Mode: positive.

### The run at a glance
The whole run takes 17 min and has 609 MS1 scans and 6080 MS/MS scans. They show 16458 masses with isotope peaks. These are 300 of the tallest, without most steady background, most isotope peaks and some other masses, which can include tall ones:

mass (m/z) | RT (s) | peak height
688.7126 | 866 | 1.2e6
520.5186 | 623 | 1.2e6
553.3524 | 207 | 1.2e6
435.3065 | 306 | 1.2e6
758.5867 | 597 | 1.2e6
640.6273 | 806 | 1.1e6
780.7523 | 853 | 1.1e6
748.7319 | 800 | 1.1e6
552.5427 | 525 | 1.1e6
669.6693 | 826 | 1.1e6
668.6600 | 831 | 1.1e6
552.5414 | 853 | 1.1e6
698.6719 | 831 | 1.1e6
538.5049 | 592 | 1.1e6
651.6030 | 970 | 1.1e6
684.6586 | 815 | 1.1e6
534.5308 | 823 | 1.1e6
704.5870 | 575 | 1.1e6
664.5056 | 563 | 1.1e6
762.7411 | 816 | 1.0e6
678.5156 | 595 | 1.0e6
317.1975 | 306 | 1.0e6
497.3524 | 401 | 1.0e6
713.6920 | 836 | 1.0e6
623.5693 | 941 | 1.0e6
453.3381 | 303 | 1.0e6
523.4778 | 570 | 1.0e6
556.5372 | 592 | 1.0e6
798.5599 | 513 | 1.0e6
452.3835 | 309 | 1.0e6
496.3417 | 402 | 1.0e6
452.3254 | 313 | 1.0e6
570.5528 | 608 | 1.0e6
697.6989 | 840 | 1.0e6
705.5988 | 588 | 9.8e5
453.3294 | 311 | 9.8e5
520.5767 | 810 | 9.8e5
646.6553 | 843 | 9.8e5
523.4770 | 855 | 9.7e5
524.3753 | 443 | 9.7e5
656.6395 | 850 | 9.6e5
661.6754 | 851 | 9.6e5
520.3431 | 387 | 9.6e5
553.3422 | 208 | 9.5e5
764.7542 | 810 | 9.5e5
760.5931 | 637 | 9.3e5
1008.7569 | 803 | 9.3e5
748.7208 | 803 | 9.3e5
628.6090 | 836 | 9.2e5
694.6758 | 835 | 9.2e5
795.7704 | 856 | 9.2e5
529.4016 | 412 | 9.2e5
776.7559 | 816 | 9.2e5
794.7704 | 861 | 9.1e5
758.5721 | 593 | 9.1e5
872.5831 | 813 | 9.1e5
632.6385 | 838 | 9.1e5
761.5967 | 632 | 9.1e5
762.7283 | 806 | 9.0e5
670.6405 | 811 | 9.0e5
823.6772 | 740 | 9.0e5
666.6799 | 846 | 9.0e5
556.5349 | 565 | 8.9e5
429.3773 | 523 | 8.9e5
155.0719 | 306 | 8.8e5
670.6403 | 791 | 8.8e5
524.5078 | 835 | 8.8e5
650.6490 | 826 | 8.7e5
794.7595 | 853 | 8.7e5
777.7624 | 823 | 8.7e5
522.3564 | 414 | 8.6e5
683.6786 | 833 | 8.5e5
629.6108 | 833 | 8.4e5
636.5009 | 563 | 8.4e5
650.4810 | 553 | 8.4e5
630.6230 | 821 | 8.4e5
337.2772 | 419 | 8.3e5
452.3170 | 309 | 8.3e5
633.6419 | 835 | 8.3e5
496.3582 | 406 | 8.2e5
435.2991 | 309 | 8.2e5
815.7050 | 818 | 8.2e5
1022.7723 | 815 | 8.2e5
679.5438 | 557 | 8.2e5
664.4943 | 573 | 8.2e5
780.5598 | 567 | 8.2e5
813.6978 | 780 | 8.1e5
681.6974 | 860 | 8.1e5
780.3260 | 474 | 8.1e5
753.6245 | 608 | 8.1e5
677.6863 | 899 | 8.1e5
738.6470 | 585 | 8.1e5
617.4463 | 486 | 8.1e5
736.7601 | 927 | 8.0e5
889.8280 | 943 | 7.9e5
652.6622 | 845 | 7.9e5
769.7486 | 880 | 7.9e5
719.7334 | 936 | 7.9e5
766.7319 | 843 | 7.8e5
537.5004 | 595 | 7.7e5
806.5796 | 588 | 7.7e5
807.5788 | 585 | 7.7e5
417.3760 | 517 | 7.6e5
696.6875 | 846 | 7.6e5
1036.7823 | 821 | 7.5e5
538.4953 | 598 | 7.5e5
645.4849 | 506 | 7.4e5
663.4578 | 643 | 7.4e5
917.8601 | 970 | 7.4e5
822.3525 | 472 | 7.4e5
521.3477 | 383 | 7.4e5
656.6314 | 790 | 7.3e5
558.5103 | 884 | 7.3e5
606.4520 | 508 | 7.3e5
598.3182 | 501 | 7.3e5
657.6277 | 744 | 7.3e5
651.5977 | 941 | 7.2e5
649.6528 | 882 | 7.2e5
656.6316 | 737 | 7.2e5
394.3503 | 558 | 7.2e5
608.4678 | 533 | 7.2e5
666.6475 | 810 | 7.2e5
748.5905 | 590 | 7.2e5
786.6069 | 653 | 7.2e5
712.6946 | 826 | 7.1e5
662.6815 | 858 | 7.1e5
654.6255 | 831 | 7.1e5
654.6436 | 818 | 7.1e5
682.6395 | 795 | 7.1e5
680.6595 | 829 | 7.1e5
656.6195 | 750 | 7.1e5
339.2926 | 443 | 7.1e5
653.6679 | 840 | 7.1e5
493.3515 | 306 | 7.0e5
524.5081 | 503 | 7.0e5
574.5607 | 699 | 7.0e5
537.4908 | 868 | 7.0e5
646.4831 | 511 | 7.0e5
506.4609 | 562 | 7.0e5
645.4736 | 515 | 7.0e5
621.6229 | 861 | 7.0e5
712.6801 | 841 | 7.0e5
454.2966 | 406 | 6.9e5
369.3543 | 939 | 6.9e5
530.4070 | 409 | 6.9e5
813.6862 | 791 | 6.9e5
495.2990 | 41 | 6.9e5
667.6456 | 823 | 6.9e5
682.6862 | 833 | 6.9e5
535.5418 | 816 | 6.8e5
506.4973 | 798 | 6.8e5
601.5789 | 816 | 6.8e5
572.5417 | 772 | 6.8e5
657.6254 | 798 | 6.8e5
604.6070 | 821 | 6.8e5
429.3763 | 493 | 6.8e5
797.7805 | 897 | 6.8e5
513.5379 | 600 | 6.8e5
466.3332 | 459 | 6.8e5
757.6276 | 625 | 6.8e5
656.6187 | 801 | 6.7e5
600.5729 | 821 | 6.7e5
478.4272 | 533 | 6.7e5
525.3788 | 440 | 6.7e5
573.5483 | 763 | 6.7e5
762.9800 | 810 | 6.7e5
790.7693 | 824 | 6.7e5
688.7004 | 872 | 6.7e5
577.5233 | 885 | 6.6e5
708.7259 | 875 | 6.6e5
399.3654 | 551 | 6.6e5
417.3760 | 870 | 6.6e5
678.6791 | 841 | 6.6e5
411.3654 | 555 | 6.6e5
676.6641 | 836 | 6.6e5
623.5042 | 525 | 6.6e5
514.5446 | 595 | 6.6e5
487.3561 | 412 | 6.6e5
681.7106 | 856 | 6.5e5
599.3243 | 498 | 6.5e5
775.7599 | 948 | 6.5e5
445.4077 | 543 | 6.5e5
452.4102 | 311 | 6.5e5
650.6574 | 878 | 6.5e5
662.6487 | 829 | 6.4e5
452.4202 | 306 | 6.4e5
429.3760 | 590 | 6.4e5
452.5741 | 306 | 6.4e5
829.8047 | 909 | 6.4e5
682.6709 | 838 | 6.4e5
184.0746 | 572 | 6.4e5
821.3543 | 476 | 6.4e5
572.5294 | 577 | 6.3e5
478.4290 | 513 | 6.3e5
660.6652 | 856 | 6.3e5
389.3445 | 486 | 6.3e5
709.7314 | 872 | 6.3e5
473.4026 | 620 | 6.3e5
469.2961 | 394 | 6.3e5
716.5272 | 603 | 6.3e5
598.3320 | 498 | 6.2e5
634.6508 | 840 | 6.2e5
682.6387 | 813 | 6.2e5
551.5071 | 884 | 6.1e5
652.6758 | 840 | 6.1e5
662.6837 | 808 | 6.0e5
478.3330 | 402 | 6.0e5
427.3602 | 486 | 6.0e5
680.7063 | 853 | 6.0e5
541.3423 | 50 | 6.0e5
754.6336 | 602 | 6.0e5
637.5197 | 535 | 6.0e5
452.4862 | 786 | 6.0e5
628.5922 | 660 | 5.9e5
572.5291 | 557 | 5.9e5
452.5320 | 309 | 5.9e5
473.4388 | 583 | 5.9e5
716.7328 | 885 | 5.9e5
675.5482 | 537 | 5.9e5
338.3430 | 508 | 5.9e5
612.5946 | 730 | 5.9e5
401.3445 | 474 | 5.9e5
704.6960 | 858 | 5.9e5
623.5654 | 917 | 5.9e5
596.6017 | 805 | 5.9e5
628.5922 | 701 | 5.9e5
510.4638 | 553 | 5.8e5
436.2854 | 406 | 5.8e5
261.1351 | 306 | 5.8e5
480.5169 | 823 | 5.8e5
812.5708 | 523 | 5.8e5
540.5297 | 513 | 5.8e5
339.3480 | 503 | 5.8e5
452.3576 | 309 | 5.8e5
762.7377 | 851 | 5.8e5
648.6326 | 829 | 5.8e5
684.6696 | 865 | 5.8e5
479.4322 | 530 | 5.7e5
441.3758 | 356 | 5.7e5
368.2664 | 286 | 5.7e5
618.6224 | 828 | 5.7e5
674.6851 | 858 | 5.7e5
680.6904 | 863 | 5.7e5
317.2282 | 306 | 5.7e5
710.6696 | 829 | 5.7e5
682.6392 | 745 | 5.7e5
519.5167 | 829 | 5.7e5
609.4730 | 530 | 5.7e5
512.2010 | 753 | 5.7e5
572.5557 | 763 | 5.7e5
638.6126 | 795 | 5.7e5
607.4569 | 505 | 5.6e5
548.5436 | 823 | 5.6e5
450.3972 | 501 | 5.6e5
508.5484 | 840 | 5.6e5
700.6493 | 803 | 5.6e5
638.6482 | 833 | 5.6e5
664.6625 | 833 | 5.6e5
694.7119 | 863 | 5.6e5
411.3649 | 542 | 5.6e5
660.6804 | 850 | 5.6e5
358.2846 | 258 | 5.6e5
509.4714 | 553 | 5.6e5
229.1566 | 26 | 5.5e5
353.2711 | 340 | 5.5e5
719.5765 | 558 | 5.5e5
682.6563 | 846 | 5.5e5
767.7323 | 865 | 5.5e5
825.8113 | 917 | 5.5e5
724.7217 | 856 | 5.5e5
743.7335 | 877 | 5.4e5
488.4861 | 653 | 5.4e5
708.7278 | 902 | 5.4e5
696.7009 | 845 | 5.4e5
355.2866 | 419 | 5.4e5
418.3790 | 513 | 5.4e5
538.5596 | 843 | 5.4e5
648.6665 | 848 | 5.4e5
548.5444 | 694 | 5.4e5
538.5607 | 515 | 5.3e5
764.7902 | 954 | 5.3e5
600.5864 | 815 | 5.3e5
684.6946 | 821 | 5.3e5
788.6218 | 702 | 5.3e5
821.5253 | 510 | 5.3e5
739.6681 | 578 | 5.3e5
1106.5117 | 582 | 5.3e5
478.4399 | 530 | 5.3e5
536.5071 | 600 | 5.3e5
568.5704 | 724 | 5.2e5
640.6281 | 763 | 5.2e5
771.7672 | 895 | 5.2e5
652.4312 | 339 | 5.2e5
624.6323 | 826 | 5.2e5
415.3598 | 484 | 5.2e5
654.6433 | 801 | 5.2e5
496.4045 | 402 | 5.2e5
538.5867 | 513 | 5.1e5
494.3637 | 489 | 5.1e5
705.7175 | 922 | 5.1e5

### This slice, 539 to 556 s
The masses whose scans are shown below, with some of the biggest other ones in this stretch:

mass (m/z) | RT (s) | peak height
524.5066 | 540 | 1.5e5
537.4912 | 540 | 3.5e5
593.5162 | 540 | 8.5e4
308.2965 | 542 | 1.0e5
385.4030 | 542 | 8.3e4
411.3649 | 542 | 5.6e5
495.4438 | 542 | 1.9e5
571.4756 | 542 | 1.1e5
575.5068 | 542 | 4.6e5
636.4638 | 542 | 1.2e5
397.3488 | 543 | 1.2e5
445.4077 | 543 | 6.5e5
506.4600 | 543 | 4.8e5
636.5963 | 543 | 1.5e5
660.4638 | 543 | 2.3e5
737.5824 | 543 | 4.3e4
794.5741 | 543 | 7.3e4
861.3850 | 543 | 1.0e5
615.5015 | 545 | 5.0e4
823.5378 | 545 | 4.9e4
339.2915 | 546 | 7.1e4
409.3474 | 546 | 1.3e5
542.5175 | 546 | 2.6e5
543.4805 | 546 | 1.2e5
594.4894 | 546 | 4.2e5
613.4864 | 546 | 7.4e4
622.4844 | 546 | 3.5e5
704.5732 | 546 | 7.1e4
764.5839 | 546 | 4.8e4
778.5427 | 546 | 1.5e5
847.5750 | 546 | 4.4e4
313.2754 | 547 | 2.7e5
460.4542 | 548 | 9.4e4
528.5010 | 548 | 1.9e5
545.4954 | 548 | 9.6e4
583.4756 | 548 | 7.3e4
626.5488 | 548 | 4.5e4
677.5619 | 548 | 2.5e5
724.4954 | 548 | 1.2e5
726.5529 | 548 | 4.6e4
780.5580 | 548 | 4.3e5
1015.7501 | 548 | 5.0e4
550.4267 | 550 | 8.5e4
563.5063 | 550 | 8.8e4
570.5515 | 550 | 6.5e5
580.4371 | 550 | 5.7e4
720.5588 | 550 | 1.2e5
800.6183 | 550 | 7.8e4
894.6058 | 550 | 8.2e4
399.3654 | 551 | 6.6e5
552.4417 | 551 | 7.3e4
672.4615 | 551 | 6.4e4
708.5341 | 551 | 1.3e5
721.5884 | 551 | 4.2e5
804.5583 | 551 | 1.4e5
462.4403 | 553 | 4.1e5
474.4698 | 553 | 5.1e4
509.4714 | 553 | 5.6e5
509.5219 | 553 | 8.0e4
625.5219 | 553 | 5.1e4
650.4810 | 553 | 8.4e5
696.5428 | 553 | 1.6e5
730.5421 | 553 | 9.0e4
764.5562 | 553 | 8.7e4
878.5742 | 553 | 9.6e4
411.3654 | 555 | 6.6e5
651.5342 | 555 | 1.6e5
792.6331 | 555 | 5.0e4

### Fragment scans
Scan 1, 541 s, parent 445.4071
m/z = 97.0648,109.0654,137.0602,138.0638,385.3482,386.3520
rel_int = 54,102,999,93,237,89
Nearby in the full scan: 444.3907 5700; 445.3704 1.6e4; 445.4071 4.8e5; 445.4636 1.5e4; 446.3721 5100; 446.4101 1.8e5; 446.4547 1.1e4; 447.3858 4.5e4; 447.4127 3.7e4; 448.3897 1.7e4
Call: Tentative composition C30H53O2+.
Assigned peaks:
- 385.3482 C27H45O+ (C3H8O lost)
- 137.0602 C8H9O2+
- 109.0654 C7H9O+
- 97.0648 C6H9O+

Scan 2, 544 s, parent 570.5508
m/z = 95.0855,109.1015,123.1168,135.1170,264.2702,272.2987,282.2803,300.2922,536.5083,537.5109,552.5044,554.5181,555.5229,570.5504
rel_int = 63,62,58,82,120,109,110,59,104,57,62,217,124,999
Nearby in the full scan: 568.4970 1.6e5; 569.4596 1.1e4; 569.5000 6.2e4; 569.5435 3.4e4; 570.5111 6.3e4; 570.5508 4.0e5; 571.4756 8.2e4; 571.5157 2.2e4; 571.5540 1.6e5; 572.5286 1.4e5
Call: Formula candidates: C35H72NO4+ 0.70. If C35H72NO4+: assigned product ions: 554.5181 C34H68NO4+, 536.5083 C34H66NO3+, 300.2922 C18H38NO2+, 282.2803 C18H36NO+, 264.2702 C18H34N+, 135.1170 C10H15+, 123.1168 C9H15+, 109.1015 C8H13+, 95.0855 C7H11+. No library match.

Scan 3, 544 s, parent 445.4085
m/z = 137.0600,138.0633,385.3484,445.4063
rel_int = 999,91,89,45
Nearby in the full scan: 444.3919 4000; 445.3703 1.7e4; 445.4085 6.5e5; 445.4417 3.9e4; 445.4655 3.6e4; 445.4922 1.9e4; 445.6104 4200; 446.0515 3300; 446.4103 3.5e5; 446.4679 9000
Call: Tentative composition C30H53O2+.
Assigned peaks:
- 445.4063 C30H53O2+ precursor
- 385.3484 C27H45O+ (C3H8O lost)
- 137.0600 C8H9O2+

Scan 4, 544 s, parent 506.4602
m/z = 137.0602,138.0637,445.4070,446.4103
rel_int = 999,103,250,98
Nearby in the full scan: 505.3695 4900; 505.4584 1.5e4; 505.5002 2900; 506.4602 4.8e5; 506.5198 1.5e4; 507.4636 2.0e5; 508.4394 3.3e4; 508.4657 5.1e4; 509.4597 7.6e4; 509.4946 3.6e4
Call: Formula candidates: C32H60NO3+ 0.66. The first would be C32H59NO3 as [M+H]+. If C32H60NO3+: fragment formulas: 445.4070 C30H53O2+, 137.0602 C8H9O2+. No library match.

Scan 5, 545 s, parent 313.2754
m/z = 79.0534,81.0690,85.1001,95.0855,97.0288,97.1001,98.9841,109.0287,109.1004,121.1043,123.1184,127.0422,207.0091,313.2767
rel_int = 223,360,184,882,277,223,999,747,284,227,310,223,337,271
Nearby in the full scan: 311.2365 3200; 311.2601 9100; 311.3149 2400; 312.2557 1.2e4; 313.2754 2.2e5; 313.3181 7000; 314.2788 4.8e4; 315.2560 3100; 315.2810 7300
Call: Tentative composition C19H37O3+. This scan alone may not settle the call.

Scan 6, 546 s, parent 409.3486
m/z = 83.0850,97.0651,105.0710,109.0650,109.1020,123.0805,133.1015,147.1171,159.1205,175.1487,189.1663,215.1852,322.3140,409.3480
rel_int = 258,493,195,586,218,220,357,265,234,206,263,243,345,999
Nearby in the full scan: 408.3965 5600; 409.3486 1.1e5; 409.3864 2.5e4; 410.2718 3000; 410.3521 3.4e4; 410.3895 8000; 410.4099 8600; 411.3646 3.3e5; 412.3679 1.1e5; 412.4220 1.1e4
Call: Tentative composition C29H45O+.
Assigned peaks:
- 409.3480 C29H45O+ precursor
- 175.1487 C13H19+
- 147.1171 C11H15+
- 133.1015 C10H13+
- 123.0805 C8H11O+
- 109.1020 C8H13+
- 109.0650 C7H9O+
- 105.0710 C8H9+
- 97.0651 C6H9O+
- 83.0850 C6H11+

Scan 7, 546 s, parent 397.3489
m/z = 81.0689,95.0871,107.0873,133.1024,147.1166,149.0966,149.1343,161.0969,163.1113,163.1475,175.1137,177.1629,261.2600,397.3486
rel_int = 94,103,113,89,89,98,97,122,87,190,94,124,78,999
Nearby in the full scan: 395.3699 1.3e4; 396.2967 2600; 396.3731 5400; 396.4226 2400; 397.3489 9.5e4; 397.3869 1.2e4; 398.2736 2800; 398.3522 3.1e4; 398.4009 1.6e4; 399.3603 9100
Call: Tentative composition C28H45O+. The call may need more than this one scan.

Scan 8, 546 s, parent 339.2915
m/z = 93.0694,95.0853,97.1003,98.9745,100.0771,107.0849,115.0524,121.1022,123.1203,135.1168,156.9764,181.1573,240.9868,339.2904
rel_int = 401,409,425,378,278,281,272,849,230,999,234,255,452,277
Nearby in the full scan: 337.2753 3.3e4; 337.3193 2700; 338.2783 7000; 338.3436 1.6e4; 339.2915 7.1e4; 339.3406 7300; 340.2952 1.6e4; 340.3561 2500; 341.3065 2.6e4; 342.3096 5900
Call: The ion is C21H39O3+.

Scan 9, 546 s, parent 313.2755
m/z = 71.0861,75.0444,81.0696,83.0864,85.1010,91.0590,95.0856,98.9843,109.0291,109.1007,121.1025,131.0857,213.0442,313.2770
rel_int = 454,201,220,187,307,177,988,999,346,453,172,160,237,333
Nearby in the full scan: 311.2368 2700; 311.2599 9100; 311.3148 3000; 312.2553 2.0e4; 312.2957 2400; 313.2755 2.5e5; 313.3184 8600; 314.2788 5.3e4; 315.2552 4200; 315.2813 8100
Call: The ion is C19H37O3+.
Assigned peaks:
- 313.2770 C19H37O3+ precursor
- 131.0857 C10H11+
- 121.1025 C9H13+
- 109.1007 C8H13+
- 95.0856 C7H11+
- 85.1010 C6H13+
- 83.0864 C6H11+
- 81.0696 C6H9+
- 75.0444 C3H7O2+
- 71.0861 C5H11+

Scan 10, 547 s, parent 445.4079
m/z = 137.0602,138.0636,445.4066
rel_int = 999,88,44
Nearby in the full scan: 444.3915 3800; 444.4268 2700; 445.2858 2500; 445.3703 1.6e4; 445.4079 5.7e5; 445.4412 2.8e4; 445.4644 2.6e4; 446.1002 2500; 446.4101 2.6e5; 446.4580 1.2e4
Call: Tentative composition C30H53O2+.
Assigned peaks:
- 445.4066 C30H53O2+ precursor
- 137.0602 C8H9O2+

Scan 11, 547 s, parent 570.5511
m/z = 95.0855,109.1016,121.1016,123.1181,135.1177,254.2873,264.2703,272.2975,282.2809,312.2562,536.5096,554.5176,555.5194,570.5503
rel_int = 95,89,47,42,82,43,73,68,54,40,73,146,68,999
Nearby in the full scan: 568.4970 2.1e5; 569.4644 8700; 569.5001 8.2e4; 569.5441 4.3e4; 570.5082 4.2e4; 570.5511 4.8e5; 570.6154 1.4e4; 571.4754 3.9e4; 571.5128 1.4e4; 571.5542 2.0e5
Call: Formula candidates: C35H72NO4+ 0.57. If C35H72NO4+: assigned product ions: 554.5176 C34H68NO4+, 312.2562 C18H34NO3+, 282.2809 C18H36NO+, 272.2975 C17H38NO+, 264.2703 C18H34N+, 135.1177 C10H15+, 123.1181 C9H15+, 121.1016 C9H13+, 109.1016 C8H13+, 95.0855 C7H11+. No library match.

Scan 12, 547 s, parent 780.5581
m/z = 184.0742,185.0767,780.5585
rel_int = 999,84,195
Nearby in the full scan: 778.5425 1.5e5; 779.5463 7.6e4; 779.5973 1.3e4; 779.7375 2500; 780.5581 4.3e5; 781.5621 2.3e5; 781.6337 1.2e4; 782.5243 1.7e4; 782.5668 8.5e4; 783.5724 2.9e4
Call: phosphatidylcholine; PC 36:5; C44H78NO8P; [M+H]+.
Assigned peaks:
- 780.5585 C44H79NO8P+ precursor
- 184.0742 C5H15NO4P+

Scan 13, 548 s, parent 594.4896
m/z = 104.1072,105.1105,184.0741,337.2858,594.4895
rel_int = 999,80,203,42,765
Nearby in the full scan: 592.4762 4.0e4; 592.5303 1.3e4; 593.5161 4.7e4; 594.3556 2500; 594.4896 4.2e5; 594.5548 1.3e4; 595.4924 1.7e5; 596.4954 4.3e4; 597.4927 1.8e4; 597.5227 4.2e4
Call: C32H69NO6P+; most likely C32H68NO6P as [M+H]+. No structure assigned.
Assigned peaks:
- 594.4895 C32H69NO6P+ precursor
- 337.2858 C18H42O3P+
- 184.0741 C5H15NO4P+
- 104.1072 C5H14NO+

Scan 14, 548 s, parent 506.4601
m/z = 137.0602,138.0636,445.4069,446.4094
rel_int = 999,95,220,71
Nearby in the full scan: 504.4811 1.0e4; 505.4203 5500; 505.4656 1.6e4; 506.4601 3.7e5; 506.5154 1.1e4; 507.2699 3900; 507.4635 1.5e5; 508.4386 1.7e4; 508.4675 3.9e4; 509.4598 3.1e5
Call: Formula candidates: C32H60NO3+ 0.85. If C32H60NO3+: peaks explained: 445.4069 C30H53O2+, 137.0602 C8H9O2+. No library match.

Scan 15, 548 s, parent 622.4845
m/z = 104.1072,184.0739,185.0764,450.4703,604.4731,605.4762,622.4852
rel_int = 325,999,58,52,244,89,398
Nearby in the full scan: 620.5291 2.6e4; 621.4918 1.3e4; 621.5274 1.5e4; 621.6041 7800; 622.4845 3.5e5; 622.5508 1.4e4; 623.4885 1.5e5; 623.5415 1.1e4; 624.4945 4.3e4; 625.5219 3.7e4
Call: Likely the lipid PC O-25:0 (C33H68NO7P, [M+H]+).
Assigned peaks:
- 622.4852 C33H69NO7P+ precursor
- 604.4731 C33H67NO6P+ (H2O lost)
- 450.4703 C30H60NO+
- 184.0739 C5H15NO4P+
- 104.1072 C5H14NO+

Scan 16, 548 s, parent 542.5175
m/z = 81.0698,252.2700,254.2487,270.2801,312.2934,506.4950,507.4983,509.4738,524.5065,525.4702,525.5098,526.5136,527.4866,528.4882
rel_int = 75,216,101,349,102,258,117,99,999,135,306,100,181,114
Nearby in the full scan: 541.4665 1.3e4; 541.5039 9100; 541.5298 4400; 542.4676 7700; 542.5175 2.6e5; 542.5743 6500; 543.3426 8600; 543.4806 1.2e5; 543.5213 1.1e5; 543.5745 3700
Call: C33H68NO4+; most likely C33H67NO4 as [M+H]+. No structure assigned.
Assigned peaks:
- 524.5065 C33H66NO3+ (H2O lost)
- 506.4950 C33H64NO2+ (2 H2O lost)
- 270.2801 C17H36NO+
- 254.2487 C16H32NO+
- 252.2700 C17H34N+
- 81.0698 C6H9+

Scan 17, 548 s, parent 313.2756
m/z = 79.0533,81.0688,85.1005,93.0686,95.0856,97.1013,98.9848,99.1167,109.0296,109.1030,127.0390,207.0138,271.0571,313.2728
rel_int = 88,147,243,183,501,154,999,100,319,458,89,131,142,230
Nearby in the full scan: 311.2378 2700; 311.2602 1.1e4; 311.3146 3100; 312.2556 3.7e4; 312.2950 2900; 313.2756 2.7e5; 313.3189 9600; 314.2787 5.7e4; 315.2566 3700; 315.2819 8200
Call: Tentative composition C19H37O3+. This scan alone may not settle the call.

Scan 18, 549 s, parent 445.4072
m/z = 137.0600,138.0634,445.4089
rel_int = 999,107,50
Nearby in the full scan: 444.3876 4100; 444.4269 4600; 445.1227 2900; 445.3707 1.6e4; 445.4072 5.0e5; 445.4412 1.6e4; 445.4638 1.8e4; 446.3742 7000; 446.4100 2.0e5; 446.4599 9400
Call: Tentative composition C30H53O2+.
Assigned peaks:
- 445.4089 C30H53O2+ precursor
- 137.0600 C8H9O2+

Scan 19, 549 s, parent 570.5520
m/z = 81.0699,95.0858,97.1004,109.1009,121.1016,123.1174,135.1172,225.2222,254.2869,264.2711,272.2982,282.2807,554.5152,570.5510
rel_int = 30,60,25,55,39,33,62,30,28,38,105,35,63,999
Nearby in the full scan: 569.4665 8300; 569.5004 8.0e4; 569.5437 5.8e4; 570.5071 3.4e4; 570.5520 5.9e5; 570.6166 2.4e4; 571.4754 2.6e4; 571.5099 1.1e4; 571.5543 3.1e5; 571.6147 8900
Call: Low-mass fragments fit 135.1172 C10H15+, 123.1174 C9H15+, 121.1016 C9H13+, 109.1009 C8H13+, 95.0858 C7H11+, 81.0699 C6H9+. Formula: undetermined. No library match.

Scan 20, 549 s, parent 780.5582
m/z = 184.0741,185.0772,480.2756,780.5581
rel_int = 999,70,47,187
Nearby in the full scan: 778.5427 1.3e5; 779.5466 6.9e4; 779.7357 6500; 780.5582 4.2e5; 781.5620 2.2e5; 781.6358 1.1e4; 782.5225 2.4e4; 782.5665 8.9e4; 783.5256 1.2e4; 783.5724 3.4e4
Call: PC 36:5, C44H78NO8P, [M+H]+; phosphatidylcholine by its class-specific fragments.
Assigned peaks:
- 780.5581 C44H79NO8P+ precursor
- 480.2756 C22H43NO8P+
- 184.0741 C5H15NO4P+

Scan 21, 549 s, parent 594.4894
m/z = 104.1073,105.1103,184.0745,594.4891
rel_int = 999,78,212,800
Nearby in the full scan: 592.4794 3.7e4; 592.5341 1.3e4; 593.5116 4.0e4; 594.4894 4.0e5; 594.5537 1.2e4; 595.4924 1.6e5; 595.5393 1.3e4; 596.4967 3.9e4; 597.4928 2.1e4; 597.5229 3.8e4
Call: C32H69NO6P+; most likely C32H68NO6P as [M+H]+. No structure assigned.
Assigned peaks:
- 594.4891 C32H69NO6P+ precursor
- 184.0745 C5H15NO4P+
- 104.1073 C5H14NO+

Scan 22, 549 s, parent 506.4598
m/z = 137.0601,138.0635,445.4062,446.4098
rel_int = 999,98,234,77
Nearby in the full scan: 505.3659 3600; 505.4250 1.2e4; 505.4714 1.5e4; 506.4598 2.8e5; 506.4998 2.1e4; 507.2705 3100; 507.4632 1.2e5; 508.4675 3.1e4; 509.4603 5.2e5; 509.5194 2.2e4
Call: Formula candidates: C32H60NO3+ 0.77. If C32H60NO3+: assigned ions: 445.4062 C30H53O2+, 137.0601 C8H9O2+. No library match.

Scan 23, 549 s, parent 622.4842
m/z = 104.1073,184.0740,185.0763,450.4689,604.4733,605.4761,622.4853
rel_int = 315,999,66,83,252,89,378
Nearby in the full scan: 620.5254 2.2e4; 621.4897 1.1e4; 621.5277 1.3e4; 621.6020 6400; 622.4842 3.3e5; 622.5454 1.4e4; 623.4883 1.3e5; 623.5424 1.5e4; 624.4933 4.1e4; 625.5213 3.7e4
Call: Likely the lipid PC O-25:0 (C33H68NO7P, [M+H]+).
Assigned peaks:
- 622.4853 C33H69NO7P+ precursor
- 604.4733 C33H67NO6P+ (H2O lost)
- 450.4689 C30H60NO+
- 184.0740 C5H15NO4P+
- 104.1073 C5H14NO+

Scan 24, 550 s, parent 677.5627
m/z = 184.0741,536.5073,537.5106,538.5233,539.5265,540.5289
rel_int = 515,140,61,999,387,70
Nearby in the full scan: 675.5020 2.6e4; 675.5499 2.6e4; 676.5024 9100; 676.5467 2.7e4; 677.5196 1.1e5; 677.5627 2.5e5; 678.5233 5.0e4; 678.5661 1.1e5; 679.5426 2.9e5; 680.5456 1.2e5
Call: SM 32:0;O2, C37H77N2O6P, [M+H]+; sphingomyelin by its class-specific fragments.
Assigned peaks:
- 538.5233 C34H68NO3+
- 536.5073 C34H66NO3+
- 184.0741 C5H15NO4P+

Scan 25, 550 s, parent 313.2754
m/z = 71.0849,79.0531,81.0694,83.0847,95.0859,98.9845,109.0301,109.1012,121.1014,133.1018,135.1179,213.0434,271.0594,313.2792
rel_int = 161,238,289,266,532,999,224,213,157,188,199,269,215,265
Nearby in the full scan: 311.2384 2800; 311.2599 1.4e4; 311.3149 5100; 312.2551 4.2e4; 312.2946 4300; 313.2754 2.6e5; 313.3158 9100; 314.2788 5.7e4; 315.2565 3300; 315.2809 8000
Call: Tentative composition C19H37O3+.

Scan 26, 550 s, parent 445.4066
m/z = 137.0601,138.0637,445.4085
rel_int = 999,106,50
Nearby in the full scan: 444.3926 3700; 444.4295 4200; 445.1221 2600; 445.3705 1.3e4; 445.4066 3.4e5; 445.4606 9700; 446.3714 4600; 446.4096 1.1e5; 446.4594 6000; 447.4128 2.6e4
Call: Tentative composition C30H53O2+.
Assigned peaks:
- 445.4085 C30H53O2+ precursor
- 137.0601 C8H9O2+

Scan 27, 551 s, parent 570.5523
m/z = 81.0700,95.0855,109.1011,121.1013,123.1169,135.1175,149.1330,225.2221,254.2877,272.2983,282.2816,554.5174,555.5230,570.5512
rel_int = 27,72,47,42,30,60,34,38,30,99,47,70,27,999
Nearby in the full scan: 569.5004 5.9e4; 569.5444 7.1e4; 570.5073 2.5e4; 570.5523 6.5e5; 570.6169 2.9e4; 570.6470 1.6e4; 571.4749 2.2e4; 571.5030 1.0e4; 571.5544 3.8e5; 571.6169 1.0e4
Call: Low-mass fragments fit 149.1330 C11H17+, 135.1175 C10H15+, 123.1169 C9H15+, 121.1013 C9H13+, 109.1011 C8H13+, 95.0855 C7H11+, 81.0700 C6H9+. Formula: undetermined. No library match.

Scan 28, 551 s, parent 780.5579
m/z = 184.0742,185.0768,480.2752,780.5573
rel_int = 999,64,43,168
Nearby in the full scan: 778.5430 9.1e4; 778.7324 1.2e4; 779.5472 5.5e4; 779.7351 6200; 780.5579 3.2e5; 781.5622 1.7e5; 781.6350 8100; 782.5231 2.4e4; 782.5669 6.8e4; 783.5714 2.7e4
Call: phosphatidylcholine; PC 36:5; C44H78NO8P; [M+H]+.
Assigned peaks:
- 780.5573 C44H79NO8P+ precursor
- 480.2752 C22H43NO8P+
- 184.0742 C5H15NO4P+

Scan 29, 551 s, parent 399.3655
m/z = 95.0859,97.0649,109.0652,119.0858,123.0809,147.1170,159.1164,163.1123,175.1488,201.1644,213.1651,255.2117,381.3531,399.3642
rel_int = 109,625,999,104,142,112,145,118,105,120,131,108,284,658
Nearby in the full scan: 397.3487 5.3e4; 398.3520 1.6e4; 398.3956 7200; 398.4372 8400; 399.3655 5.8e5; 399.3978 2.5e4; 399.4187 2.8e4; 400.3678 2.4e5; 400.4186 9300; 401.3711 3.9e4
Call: Tentatively campest-4-en-3-one, CC(C)C(C)CCC(C)C1CCC2C3CCC4=CC(=O)CCC4(C)C3CCC12C (C28H46O, [M+H]+).
Assigned peaks:
- 399.3642 C28H47O+ precursor
- 381.3531 C28H45+ (H2O lost)
- 255.2117 C19H27+
- 213.1651 C16H21+
- 201.1644 C15H21+
- 175.1488 C13H19+
- 163.1123 C11H15O+
- 159.1164 C12H15+
- 147.1170 C11H15+
- 123.0809 C8H11O+
- 119.0858 C9H11+
- 109.0652 C7H9O+
- 97.0649 C6H9O+
- 95.0859 C7H11+
Structure candidates for C28H46O [M+H]+, most likely first:
- campest-4-en-3-one, CC(C)C(C)CCC(C)C1CCC2C3CCC4=CC(=O)CCC4(C)C3CCC12C 0.67
- CCC(C)CCCC(C)C1CCC2C3CCC4=CC(=O)CCC4(C)C3CCC12C 0.03
- none of these 0.30

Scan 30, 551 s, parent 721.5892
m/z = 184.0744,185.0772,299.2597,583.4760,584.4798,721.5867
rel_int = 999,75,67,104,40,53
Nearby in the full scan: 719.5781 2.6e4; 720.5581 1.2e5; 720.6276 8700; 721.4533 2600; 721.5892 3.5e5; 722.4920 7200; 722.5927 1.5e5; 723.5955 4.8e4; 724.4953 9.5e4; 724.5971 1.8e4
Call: C39H82N2O7P+; most likely C39H81N2O7P as [M+H]+. No structure assigned.
Assigned peaks:
- 721.5867 C39H82N2O7P+ precursor
- 299.2597 C18H35O3+
- 184.0744 C5H15NO4P+

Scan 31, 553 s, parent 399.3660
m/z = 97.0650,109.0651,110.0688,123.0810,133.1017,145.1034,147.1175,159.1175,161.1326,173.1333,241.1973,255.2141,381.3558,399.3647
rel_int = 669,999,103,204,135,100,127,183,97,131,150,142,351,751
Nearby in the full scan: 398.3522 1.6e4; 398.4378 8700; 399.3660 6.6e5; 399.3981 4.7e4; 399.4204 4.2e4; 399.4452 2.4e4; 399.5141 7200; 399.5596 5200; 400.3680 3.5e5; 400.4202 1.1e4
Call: Tentatively campest-4-en-3-one, CC(C)C(C)CCC(C)C1CCC2C3CCC4=CC(=O)CCC4(C)C3CCC12C (C28H46O, [M+H]+). Class: Steroids and steroid derivatives.
Assigned peaks:
- 399.3647 C28H47O+ precursor
- 241.1973 C18H25+
- 173.1333 C13H17+
- 161.1326 C12H17+
- 159.1175 C12H15+
- 147.1175 C11H15+
- 133.1017 C10H13+
- 123.0810 C8H11O+
- 109.0651 C7H9O+
- 97.0650 C6H9O+
Structure candidates for C28H46O [M+H]+, most likely first:
- campest-4-en-3-one, CC(C)C(C)CCC(C)C1CCC2C3CCC4=CC(=O)CCC4(C)C3CCC12C 0.67
- CCC(C)CCCC(C)C1CCC2C3CCC4=CC(=O)CCC4(C)C3CCC12C 0.03
- none of these 0.30

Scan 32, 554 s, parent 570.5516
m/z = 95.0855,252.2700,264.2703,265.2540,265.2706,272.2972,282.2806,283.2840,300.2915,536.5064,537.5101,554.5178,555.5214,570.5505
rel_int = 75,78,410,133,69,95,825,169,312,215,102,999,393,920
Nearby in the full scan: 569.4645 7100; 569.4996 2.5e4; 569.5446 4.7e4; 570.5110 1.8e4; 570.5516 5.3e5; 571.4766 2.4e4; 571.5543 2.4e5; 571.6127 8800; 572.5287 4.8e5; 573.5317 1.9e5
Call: Formula candidates: C35H72NO4+ 0.56. If C35H72NO4+: fragments: 554.5178 C34H68NO4+, 536.5064 C34H66NO3+, 300.2915 C18H38NO2+, 282.2806 C18H36NO+, 272.2972 C17H38NO+, 265.2540 C18H33O+, 264.2703 C18H34N+, 252.2700 C17H34N+, 95.0855 C7H11+. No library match.

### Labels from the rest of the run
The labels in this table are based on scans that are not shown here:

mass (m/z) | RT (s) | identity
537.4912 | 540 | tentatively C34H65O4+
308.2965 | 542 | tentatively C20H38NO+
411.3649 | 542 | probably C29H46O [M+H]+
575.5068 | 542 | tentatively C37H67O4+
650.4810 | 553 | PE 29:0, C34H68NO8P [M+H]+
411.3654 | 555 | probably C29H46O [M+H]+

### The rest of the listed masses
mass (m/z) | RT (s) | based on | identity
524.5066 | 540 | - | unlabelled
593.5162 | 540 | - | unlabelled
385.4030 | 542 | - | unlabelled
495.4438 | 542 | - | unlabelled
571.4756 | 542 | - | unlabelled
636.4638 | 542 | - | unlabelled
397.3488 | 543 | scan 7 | tentatively C28H45O+
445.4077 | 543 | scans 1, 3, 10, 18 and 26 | tentatively C30H53O2+
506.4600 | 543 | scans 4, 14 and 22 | unlabelled
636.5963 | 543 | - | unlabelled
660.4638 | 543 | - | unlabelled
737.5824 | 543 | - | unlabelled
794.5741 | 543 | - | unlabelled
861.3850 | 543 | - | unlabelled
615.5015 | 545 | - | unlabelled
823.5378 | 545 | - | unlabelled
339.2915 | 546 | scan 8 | probably C21H39O3+
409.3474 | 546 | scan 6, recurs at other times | tentatively C29H45O+ (perhaps background, or a peak's tail)
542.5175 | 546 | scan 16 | probably C33H67NO4 [M+H]+
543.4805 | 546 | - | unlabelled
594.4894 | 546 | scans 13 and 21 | probably C32H68NO6P [M+H]+
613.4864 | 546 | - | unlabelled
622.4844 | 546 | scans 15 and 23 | likely PC O-25:0, C33H68NO7P [M+H]+
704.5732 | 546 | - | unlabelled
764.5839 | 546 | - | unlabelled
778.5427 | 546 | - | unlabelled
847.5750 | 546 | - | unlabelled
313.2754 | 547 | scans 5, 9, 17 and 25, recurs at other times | tentatively C19H37O3+ (perhaps background, or a peak's tail)
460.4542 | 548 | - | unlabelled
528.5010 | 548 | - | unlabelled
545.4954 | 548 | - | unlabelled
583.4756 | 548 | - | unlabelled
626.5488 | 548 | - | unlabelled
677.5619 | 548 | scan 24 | SM 32:0;O2, C37H77N2O6P [M+H]+
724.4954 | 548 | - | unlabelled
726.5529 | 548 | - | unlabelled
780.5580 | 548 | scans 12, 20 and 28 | PC 36:5, C44H78NO8P [M+H]+
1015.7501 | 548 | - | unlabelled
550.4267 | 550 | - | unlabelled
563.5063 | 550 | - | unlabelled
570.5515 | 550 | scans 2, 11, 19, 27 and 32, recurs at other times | unlabelled (perhaps background, or a peak's tail)
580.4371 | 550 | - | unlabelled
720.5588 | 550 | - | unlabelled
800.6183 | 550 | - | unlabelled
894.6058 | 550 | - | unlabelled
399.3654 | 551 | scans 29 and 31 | tentatively campest-4-en-3-one, C28H46O [M+H]+
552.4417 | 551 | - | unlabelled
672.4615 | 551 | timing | probably [M+Na]+ of the molecule that gives 650.4810 (PE 29:0)
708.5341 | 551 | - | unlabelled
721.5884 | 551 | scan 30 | probably C39H81N2O7P [M+H]+
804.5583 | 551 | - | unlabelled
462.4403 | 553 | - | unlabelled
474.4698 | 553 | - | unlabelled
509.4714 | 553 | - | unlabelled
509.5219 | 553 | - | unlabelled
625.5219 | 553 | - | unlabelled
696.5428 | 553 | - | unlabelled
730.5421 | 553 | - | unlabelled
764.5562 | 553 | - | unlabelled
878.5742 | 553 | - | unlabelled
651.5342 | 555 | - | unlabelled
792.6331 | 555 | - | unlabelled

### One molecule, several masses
- At 553 s, 2 masses probably come from one molecule, PE 29:0 (C34H68NO8P): 650.4810 [M+H]+ and 672.4615 [M+Na]+.